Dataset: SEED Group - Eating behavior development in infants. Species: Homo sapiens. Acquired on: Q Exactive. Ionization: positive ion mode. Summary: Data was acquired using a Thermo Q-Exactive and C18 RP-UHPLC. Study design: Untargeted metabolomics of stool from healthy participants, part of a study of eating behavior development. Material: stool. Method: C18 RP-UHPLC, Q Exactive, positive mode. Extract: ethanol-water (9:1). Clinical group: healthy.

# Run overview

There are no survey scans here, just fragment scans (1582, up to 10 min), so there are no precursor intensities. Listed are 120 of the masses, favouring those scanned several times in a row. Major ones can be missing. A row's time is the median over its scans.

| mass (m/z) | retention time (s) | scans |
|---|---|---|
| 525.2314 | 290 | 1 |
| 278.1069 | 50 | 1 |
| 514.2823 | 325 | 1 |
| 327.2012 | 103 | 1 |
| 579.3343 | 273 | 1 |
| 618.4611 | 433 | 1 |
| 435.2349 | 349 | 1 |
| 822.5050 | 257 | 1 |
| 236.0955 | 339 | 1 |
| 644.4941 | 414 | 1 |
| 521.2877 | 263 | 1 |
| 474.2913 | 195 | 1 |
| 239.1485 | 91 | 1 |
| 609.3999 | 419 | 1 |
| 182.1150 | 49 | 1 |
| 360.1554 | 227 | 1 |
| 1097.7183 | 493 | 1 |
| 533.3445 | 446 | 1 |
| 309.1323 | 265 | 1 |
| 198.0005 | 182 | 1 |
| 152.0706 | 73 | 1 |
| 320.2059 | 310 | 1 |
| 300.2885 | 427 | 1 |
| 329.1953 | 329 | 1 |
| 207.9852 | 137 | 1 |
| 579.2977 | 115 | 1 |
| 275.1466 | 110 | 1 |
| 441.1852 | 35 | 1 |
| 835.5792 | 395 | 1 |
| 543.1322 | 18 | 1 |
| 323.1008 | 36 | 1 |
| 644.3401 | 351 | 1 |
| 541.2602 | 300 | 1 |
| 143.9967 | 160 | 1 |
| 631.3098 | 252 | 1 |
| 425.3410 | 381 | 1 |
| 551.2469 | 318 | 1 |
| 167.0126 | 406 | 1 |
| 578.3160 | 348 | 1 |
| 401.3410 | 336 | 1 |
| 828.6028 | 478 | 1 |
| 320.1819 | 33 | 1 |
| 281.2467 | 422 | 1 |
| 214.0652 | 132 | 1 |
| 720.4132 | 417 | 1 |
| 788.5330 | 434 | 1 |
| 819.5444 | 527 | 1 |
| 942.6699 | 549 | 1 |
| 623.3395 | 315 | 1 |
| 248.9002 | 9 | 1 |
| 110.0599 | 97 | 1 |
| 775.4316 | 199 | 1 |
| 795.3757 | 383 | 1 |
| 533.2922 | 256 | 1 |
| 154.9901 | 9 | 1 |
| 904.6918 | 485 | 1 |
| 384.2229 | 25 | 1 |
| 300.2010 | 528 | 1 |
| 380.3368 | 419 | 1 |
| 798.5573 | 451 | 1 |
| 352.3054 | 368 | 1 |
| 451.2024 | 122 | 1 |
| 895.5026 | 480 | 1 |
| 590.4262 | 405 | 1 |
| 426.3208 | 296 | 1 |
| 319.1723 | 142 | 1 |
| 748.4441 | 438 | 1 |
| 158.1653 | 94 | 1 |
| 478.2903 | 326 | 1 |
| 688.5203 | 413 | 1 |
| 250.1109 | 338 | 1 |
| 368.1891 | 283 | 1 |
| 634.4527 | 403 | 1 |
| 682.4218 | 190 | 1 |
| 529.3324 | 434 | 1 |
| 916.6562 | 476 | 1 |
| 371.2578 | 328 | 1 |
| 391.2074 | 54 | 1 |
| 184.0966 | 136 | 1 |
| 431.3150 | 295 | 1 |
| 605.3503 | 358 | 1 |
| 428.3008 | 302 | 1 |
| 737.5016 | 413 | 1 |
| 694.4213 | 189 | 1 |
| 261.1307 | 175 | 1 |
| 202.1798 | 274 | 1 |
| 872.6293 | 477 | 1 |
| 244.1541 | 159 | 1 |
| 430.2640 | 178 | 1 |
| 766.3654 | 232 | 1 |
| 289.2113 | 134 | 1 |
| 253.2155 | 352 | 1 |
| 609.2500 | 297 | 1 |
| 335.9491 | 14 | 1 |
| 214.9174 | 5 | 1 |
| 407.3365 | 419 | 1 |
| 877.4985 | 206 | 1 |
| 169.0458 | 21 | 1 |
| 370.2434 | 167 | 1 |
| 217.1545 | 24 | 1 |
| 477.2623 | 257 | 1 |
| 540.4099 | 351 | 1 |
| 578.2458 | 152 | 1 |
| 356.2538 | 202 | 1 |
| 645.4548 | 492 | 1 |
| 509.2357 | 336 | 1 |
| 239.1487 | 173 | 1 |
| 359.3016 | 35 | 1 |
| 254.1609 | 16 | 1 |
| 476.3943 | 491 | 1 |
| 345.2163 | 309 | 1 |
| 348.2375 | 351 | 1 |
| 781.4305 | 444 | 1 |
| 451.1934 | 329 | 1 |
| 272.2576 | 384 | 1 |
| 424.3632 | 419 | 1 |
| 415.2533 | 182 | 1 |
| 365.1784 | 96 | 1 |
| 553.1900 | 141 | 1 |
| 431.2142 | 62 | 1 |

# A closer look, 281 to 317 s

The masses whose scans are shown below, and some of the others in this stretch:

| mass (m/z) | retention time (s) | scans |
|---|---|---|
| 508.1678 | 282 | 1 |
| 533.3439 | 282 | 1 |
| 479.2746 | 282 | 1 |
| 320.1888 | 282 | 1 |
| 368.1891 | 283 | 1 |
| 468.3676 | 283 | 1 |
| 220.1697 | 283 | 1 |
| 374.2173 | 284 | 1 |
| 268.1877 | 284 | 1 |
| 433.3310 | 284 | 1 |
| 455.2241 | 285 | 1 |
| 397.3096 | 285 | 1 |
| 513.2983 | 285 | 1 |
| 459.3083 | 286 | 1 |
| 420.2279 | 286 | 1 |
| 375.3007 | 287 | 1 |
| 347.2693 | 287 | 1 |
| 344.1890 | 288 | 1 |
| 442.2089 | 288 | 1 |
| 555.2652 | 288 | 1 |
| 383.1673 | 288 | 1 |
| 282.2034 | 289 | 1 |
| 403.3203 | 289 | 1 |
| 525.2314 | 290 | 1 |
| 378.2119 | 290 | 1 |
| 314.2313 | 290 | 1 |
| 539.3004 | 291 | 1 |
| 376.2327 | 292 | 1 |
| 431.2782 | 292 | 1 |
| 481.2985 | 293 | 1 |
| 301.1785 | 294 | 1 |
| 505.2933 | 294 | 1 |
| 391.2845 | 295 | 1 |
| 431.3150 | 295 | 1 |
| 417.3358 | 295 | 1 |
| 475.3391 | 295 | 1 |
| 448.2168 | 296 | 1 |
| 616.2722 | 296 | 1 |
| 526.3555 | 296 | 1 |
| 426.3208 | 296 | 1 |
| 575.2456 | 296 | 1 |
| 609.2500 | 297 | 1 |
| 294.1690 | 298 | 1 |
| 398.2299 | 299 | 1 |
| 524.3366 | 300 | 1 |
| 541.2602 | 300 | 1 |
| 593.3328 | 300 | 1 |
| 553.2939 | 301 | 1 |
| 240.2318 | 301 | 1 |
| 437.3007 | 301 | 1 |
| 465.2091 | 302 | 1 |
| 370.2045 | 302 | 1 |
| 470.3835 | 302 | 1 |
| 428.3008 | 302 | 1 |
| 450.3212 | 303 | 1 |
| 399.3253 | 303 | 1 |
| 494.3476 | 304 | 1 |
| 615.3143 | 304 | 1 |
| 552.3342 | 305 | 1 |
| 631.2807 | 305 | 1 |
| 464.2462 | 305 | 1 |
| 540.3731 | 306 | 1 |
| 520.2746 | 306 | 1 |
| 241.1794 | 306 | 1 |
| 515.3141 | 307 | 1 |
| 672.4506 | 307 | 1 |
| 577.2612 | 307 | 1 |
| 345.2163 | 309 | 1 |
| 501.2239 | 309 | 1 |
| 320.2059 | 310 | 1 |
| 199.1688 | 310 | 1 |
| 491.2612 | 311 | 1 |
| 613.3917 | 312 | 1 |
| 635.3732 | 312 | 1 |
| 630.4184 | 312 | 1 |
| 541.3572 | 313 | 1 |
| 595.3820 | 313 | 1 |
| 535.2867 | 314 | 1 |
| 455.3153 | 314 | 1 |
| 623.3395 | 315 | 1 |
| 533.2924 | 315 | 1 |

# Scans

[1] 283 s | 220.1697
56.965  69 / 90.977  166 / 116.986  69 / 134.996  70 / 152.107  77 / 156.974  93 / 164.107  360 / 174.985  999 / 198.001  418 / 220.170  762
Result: Likely formula C14H21NO ([M+H]+, ion C14H22NO+). Much of the strong signal is not assigned to this ion.

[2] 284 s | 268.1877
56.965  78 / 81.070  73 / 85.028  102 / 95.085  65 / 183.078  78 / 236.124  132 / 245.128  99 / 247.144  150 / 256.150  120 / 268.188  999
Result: Ion formula C13H27NNaO3+; adduct and structure open. Another ion of the same compound would help confirm this.

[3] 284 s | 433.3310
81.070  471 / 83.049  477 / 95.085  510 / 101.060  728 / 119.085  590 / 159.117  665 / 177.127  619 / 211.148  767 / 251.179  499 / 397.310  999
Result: Ion formula C27H45O4+; adduct and structure open. Estimated probability 0.99. Likely class: Steroids and steroid derivatives.
Annotated peaks:
397.310: C27H41O2+ loss of 2 H2O
211.148: C16H19+
177.127: C12H17O+
159.117: C12H15+
119.085: C9H11+
101.060: C5H9O2+
95.085: C7H11+
83.049: C5H7O+
81.070: C6H9+

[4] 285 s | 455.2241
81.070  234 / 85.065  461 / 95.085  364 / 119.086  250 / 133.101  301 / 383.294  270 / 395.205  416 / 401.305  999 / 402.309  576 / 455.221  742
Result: Neutral losses: C2H4O2 to 395.205. Low-mass fragments fit 119.086 C9H11+, 95.085 C7H11+, 85.065 C5H9O+, 81.070 C6H9+. No formula scored well. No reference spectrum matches.

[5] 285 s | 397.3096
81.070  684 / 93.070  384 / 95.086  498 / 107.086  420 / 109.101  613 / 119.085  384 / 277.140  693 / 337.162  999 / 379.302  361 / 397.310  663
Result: Low-mass fragments fit 119.085 C9H11+, 109.101 C8H13+, 107.086 C8H11+, 95.086 C7H11+, 93.070 C7H9+, 81.070 C6H9+. No formula scored well. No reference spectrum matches.

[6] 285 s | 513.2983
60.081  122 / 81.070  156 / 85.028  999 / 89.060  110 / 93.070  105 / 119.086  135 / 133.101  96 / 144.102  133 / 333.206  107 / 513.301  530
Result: Low-mass fragments fit 144.102 C7H14NO2+, 119.086 C9H11+, 93.070 C7H9+, 89.060 C4H9O2+, 85.028 C4H5O2+, 81.070 C6H9+, 60.081 C3H10N+. Formula candidates: C26H45N2O6S+ 0.27. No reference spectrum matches.

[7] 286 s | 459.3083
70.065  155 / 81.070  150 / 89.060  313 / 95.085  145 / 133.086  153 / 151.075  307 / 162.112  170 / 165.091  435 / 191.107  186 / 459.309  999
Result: Low-mass fragments fit 95.085 C7H11+, 89.060 C4H9O2+, 81.070 C6H9+, 70.065 C4H8N+. No formula scored well. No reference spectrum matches.

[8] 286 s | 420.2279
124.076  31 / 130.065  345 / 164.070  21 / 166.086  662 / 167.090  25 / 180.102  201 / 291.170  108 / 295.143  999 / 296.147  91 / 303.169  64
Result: Best ion formula, uncertain: C25H30N3O3+. Estimated probability 0.61.
Annotated peaks:
303.169: C17H23N2O3+ loss of C8H7N
295.143: C18H19N2O2+ loss of C7H11NO
291.170: C16H23N2O3+ loss of C9H7N
180.102: C10H14NO2+
166.086: C9H12NO2+
130.065: C9H8N+

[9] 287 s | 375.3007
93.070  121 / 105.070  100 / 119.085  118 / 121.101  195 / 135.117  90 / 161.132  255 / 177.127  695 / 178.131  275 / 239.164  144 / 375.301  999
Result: Low-mass fragments fit 161.132 C12H17+, 135.117 C10H15+, 121.101 C9H13+, 119.085 C9H11+, 105.070 C8H9+, 93.070 C7H9+. No formula scored well. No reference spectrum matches.

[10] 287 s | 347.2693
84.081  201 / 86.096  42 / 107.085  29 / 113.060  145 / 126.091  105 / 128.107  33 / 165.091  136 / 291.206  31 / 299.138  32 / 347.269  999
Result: Neutral losses: C4H8 to 291.206. Low-mass fragments fit 107.085 C8H11+, 86.096 C5H12N+, 84.081 C5H10N+. Formula candidates: C21H35N2O2+ 0.26. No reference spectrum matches.

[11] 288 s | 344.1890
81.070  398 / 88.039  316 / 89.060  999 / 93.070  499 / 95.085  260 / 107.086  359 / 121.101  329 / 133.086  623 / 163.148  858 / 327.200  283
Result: Best ion formula, uncertain: C17H30NO4S+. Estimated probability 0.63.
Annotated peaks:
163.148: C12H19+ loss of C5H11NO4S
121.101: C9H13+
107.086: C8H11+
95.085: C7H11+
93.070: C7H9+
88.039: C3H6NO2+
81.070: C6H9+

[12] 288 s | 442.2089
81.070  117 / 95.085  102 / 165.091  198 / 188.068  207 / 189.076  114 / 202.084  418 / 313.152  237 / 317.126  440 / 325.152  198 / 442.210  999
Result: Best ion formula, uncertain: C25H29N3NaO3+. Estimated probability 0.74.
Annotated peaks:
442.210: C25H29N3NaO3+ precursor
325.152: C17H22N2NaO3+ loss of C8H7N
317.126: C18H18N2NaO2+ loss of C7H11NO
313.152: C16H22N2NaO3+ loss of C9H7N
202.084: C10H13NNaO2+
189.076: C9H12NNaO2+•
188.068: C9H11NNaO2+
165.091: C10H13O2+
95.085: C7H11+
81.070: C6H9+

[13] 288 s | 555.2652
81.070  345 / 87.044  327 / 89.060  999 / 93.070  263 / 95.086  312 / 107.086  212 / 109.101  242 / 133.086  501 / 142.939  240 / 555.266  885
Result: Low-mass fragments fit 109.101 C8H13+, 107.086 C8H11+, 95.086 C7H11+, 93.070 C7H9+, 89.060 C4H9O2+, 87.044 C4H7O2+, 81.070 C6H9+. Formula candidates: C25H39N4O10+ 0.25. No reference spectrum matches.

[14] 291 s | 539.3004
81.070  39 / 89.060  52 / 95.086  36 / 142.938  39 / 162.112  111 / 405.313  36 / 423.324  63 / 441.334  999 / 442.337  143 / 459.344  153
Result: Likely formula C27H48O7S ([M+Na]+, ion C27H48NaO7S+). Estimated probability 0.95.
Annotated peaks:
459.344: C27H48NaO4+ loss of SO3
441.334: C27H46NaO3+ loss of H2O4S

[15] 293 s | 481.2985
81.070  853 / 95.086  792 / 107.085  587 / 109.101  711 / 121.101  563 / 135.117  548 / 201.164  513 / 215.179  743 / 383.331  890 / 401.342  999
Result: Ion formula C27H45O5S+; adduct and structure open. Estimated probability 0.95. Likely class: Steroids and steroid derivatives.
Annotated peaks:
401.342: C27H45O2+ loss of SO3
383.331: C27H43O+ loss of H2O4S
215.179: C16H23+
201.164: C15H21+
135.117: C10H15+
121.101: C9H13+
109.101: C8H13+
107.085: C8H11+
95.086: C7H11+
81.070: C6H9+

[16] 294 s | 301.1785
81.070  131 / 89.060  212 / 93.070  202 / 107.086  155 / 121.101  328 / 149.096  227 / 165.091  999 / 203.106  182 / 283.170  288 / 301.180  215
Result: Ion formula C19H25O3+; adduct and structure open. Estimated probability 0.96.
Annotated peaks:
301.180: C19H25O3+ precursor
283.170: C19H23O2+ loss of H2O
203.106: C13H15O2+ loss of C6H10O
165.091: C10H13O2+ loss of C9H12O
149.096: C10H13O+ loss of C9H12O2
121.101: C9H13+ loss of C10H12O3
107.086: C8H11+ loss of C11H14O3
93.070: C7H9+
81.070: C6H9+

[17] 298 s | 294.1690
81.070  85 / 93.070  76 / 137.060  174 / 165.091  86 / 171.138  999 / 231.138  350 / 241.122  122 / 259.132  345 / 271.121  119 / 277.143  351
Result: Likely formula C16H20O4 ([M+NH4]+, ion C16H24NO4+). Estimated probability 0.97.
Annotated peaks:
277.143: C16H21O4+ loss of NH3
259.132: C16H19O3+ loss of H2O + NH3
241.122: C16H17O2+ loss of 2 H2O + NH3
231.138: C15H19O2+ loss of CH5NO2
171.138: C10H19O2+ loss of C6H5NO2
165.091: C10H13O2+ loss of C6H11NO2
137.060: C8H9O2+ loss of C8H15NO2
93.070: C7H9+
81.070: C6H9+

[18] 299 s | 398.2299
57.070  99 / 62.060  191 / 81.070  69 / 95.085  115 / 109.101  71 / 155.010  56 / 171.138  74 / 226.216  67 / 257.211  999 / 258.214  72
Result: [M+H]+ of LPE 12:0, C17H36NO7P (rule-based lipid annotation). Branching and the place of the chain on the backbone are not determined.
Annotated peaks:
257.211: C15H29O3+ loss of C2H8NO4P
226.216: C14H28NO+ loss of C3H9O6P
171.138: C10H19O2+
155.010: C3H8O5P+
109.101: C8H13+
95.085: C7H11+
81.070: C6H9+
62.060: C2H8NO+
57.070: C4H9+

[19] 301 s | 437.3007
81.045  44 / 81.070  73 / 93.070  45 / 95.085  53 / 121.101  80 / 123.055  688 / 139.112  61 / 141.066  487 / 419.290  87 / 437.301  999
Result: Likely formula C24H40N2O5 ([M+H]+, ion C24H41N2O5+). Estimated probability 0.76.
Annotated peaks:
437.301: C24H41N2O5+ precursor
419.290: C24H39N2O4+ loss of H2O
141.066: C6H9N2O2+
139.112: C9H15O+
123.055: C6H7N2O+
121.101: C9H13+
95.085: C7H11+
93.070: C7H9+
81.070: C6H9+
81.045: C4H5N2+

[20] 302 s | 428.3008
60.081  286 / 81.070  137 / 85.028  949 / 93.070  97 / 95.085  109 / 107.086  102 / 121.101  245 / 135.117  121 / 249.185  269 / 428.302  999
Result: CAR 16:2;O2, C23H41NO6, [M+H]+; acylcarnitine by its class-specific fragments.
Annotated peaks:
428.302: C23H42NO6+ precursor
249.185: C16H25O2+ loss of C7H17NO4
135.117: C10H15+
121.101: C9H13+
107.086: C8H11+
95.085: C7H11+
93.070: C7H9+
85.028: C4H5O2+
81.070: C6H9+
60.081: C3H10N+

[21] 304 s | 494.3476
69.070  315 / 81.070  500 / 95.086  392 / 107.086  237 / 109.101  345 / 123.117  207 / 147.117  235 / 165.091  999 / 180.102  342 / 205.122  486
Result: Best ion formula, uncertain: C28H48NO6+. Estimated probability 0.77.
Annotated peaks:
205.122: C13H17O2+
180.102: C10H14NO2+
165.091: C10H13O2+
147.117: C11H15+
123.117: C9H15+
109.101: C8H13+
107.086: C8H11+
95.086: C7H11+
81.070: C6H9+
69.070: C5H9+

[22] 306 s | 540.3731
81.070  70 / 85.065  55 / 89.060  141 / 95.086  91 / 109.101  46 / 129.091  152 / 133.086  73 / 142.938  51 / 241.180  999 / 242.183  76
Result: Likely formula C26H50O10 ([M+NH4]+, ion C26H54NO10+). Estimated probability 0.95.
Annotated peaks:
241.180: C14H25O3+
129.091: C7H13O2+
109.101: C8H13+
95.086: C7H11+
89.060: C4H9O2+
85.065: C5H9O+
81.070: C6H9+

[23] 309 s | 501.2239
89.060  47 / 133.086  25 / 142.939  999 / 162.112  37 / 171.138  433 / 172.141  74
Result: Formula candidates: C26H38KO7+ 0.13. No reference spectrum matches.

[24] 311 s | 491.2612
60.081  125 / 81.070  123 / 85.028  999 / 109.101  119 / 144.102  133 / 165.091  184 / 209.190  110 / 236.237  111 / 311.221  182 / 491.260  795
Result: Low-mass fragments fit 109.101 C8H13+, 85.028 C4H5O2+, 81.070 C6H9+, 60.081 C3H10N+. No formula scored well. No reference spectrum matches.

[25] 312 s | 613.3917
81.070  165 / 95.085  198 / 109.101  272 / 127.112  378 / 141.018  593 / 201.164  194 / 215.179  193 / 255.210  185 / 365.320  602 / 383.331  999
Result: Likely formula C33H56O10 ([M+H]+, ion C33H57O10+). Estimated probability 0.97.
Annotated peaks:
383.331: C27H43O+
255.210: C19H27+
215.179: C16H23+
201.164: C15H21+
141.018: C6H5O4+
127.112: C8H15O+
109.101: C8H13+
95.085: C7H11+
81.070: C6H9+

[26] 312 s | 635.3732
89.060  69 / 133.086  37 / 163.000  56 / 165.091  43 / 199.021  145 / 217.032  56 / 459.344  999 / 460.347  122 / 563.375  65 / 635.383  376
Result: Elutes with scan 25, and together they fit one molecule, C33H56O10, as [M+H]+ there and [M+Na]+ here. The ion is then C33H56NaO10+.
Annotated peaks:
635.383: C33H56NaO10+ precursor
459.344: C27H48NaO4+ loss of C6H8O6
217.032: C6H10NaO7+
199.021: C6H8NaO6+
165.091: C10H13O2+
163.000: C6H4NaO4+
89.060: C4H9O2+

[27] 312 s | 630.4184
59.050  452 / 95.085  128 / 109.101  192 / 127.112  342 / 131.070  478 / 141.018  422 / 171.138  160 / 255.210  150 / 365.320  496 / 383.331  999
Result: Comes out with scan 25, and the two masses fit one molecule, C33H56O10, as [M+H]+ there and [M+NH4]+ here. So this ion is probably C33H60NO10+.
Annotated peaks:
255.210: C19H27+
171.138: C10H19O2+
141.018: C6H5O4+
131.070: C6H11O3+
127.112: C8H15O+
109.101: C8H13+
95.085: C7H11+
59.050: C3H7O+

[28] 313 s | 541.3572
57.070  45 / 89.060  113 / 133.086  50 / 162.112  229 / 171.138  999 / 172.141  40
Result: Tentatively CCCCCCCC(=O)OCCOCCOCCOCCOCCOCCOCCOCCOCCO (C26H52O11, [M+H]+). Estimated probability 0.61. Likely class: Fatty Acyls.
Annotated peaks:
171.138: C10H19O2+
89.060: C4H9O2+
57.070: C4H9+
Chance of each structure for C26H52O11 [M+H]+:
CCCCCCCC(=O)OCCOCCOCCOCCOCCOCCOCCOCCOCCO: 0.61
none of these: 0.39

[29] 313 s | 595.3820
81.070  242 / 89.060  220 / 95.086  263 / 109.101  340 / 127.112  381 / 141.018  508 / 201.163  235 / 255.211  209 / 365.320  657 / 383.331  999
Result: Appears at about the same time as scan 25, and together they fit one molecule, C33H56O10, as [M+H]+ there and [M+H-H2O]+ here. That would make the ion C33H55O9+.
Annotated peaks:
383.331: C27H43O+
365.320: C27H41+
255.211: C19H27+
201.163: C15H21+
141.018: C6H5O4+
127.112: C8H15O+
109.101: C8H13+
95.086: C7H11+
81.070: C6H9+

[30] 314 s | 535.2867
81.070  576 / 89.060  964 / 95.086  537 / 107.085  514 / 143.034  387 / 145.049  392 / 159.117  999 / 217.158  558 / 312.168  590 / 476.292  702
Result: Low-mass fragments fit 159.117 C12H15+, 107.085 C8H11+, 95.086 C7H11+, 89.060 C4H9O2+, 81.070 C6H9+. Formula candidates: C25H47N2O6S2+ 0.08. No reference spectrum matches.

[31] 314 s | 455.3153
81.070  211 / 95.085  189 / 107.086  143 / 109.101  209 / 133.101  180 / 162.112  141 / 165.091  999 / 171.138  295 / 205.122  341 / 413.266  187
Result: Ion formula C29H43O4+; adduct and structure open. Estimated probability 1.00.
Annotated peaks:
413.266: C26H37O4+ loss of C3H6
205.122: C13H17O2+
171.138: C10H19O2+
165.091: C10H13O2+
109.101: C8H13+
107.086: C8H11+
95.085: C7H11+
81.070: C6H9+

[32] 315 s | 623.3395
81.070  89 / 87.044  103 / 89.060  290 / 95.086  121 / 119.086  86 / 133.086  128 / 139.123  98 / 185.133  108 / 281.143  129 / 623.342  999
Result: Low-mass fragments fit 139.123 C8H15N2+, 119.086 C9H11+, 95.086 C7H11+, 89.060 C4H9O2+, 87.044 C4H7O2+, 81.070 C6H9+. No formula scored well. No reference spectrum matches.

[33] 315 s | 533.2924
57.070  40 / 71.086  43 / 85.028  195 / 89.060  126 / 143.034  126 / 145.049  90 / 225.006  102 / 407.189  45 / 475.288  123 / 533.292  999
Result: Likely formula C24H46O11 ([M+Na]+, ion C24H46NaO11+). Estimated probability 0.87.
Annotated peaks:
533.292: C24H46NaO11+ precursor
145.049: C6H9O4+
143.034: C6H7O4+
89.060: C4H9O2+
85.028: C4H5O2+
71.086: C5H11+
57.070: C4H9+
Chance of each structure for C24H46O11 [M+Na]+:
CCCCCCCC(=O)OCCOCCOCCOCCOCCOCCOCCOCC(=O)O: 0.26
CCCCC(CC)C(=O)OCCOCCOCCOCCOCCOCCOCCOCC(=O)O: 0.14
none of these: 0.60

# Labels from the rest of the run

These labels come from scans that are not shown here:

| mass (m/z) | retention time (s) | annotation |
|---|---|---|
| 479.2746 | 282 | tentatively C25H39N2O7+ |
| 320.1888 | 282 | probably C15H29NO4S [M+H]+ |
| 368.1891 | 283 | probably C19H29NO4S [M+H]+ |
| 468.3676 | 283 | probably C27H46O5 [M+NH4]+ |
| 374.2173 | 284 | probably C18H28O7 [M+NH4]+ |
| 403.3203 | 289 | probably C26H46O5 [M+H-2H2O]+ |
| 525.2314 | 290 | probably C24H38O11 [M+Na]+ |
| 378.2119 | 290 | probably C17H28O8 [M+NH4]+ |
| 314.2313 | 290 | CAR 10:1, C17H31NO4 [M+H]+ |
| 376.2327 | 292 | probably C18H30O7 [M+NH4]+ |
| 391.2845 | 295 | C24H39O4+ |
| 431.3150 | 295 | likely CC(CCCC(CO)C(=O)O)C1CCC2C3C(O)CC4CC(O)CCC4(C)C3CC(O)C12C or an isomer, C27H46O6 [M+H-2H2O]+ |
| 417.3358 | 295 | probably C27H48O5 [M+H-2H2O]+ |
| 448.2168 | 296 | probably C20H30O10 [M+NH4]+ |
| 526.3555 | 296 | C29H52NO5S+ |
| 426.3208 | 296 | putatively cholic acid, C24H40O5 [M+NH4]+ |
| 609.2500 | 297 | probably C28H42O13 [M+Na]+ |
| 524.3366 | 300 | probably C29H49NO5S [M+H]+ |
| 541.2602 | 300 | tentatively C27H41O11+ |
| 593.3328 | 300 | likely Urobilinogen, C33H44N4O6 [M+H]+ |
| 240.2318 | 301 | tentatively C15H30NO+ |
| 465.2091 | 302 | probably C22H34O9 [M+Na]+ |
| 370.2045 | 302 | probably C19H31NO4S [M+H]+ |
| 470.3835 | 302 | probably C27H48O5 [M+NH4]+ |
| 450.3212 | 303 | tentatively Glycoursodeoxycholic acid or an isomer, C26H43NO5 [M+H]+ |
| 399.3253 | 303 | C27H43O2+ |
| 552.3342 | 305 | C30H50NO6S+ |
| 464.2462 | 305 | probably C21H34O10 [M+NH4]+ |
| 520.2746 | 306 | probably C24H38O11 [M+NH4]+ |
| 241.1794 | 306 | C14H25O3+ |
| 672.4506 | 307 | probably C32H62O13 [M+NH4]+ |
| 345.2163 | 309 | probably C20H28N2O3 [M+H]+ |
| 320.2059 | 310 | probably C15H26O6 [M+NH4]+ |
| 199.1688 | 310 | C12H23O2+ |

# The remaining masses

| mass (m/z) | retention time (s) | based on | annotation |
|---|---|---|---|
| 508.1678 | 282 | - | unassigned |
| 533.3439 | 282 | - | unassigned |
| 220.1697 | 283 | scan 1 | probably C14H21NO [M+H]+ (the spectrum may be mixed) |
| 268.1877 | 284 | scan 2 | probably C13H27NNaO3+ |
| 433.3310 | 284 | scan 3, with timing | probably [M+H-H2O]+ of the molecule that gives 468.3676 (C27H46O5) |
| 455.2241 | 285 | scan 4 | unassigned |
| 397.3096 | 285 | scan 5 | unassigned |
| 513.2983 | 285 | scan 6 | unassigned |
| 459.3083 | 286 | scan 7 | unassigned |
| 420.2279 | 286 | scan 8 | tentatively C25H30N3O3+ |
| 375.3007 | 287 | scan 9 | unassigned |
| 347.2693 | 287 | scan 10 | unassigned |
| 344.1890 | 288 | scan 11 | tentatively C17H30NO4S+ |
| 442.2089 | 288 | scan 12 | tentatively C25H29N3NaO3+ |
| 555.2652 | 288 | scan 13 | unassigned |
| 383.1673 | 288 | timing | probably [M+Na]+ of the molecule that gives 378.2119 (C17H28O8) |
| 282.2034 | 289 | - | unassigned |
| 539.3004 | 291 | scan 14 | probably C27H48O7S [M+Na]+ |
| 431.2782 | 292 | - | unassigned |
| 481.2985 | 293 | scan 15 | C27H45O5S+ |
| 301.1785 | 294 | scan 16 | C19H25O3+ |
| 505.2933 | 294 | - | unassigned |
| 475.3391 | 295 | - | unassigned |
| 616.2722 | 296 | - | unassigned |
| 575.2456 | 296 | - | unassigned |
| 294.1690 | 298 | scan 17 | probably C16H20O4 [M+NH4]+ |
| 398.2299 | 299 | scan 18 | LPE 12:0, C17H36NO7P [M+H]+ |
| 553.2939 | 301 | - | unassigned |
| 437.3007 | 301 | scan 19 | probably C24H40N2O5 [M+H]+ |
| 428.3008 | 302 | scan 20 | CAR 16:2;O2, C23H41NO6 [M+H]+ |
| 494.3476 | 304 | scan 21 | tentatively C28H48NO6+ |
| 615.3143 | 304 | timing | probably [M+Na]+ of the molecule that gives 593.3328 (likely Urobilinogen) |
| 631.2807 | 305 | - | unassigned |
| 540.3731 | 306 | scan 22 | probably C26H50O10 [M+NH4]+ |
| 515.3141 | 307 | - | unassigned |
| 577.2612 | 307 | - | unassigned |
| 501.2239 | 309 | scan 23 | unassigned |
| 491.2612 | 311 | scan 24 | unassigned |
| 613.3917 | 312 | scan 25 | probably C33H56O10 [M+H]+ |
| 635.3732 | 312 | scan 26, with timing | probably [M+Na]+ of the molecule that gives 613.3917 (C33H56O10) |
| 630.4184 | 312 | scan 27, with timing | probably [M+NH4]+ of the molecule that gives 613.3917 (C33H56O10) |
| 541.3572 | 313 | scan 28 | tentatively CCCCCCCC(=O)OCCOCCOCCOCCOCCOCCOCCOCCOCCO, C26H52O11 [M+H]+, usually a lab contaminant |
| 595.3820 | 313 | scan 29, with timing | probably [M+H-H2O]+ of the molecule that gives 613.3917 (C33H56O10) |
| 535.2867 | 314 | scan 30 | unassigned |
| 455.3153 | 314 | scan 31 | C29H43O4+ |
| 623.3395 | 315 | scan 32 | unassigned |
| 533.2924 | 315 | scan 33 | probably C24H46O11 [M+Na]+ |

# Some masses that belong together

- At 283 s, 2 masses probably come from one molecule, C27H46O5: 468.3676 [M+NH4]+ and 433.3310 [M+H-H2O]+.
- At 290 s, 2 masses probably come from one molecule, C17H28O8: 378.2119 [M+NH4]+ and 383.1673 [M+Na]+.
- At 300 s, 2 masses probably come from one molecule, likely Urobilinogen (C33H44N4O6): 593.3328 [M+H]+ and 615.3143 [M+Na]+.
- At 312 s, 4 masses probably come from one molecule, C33H56O10: 613.3917 [M+H]+, 635.3732 [M+Na]+, 630.4184 [M+NH4]+ and 595.3820 [M+H-H2O]+.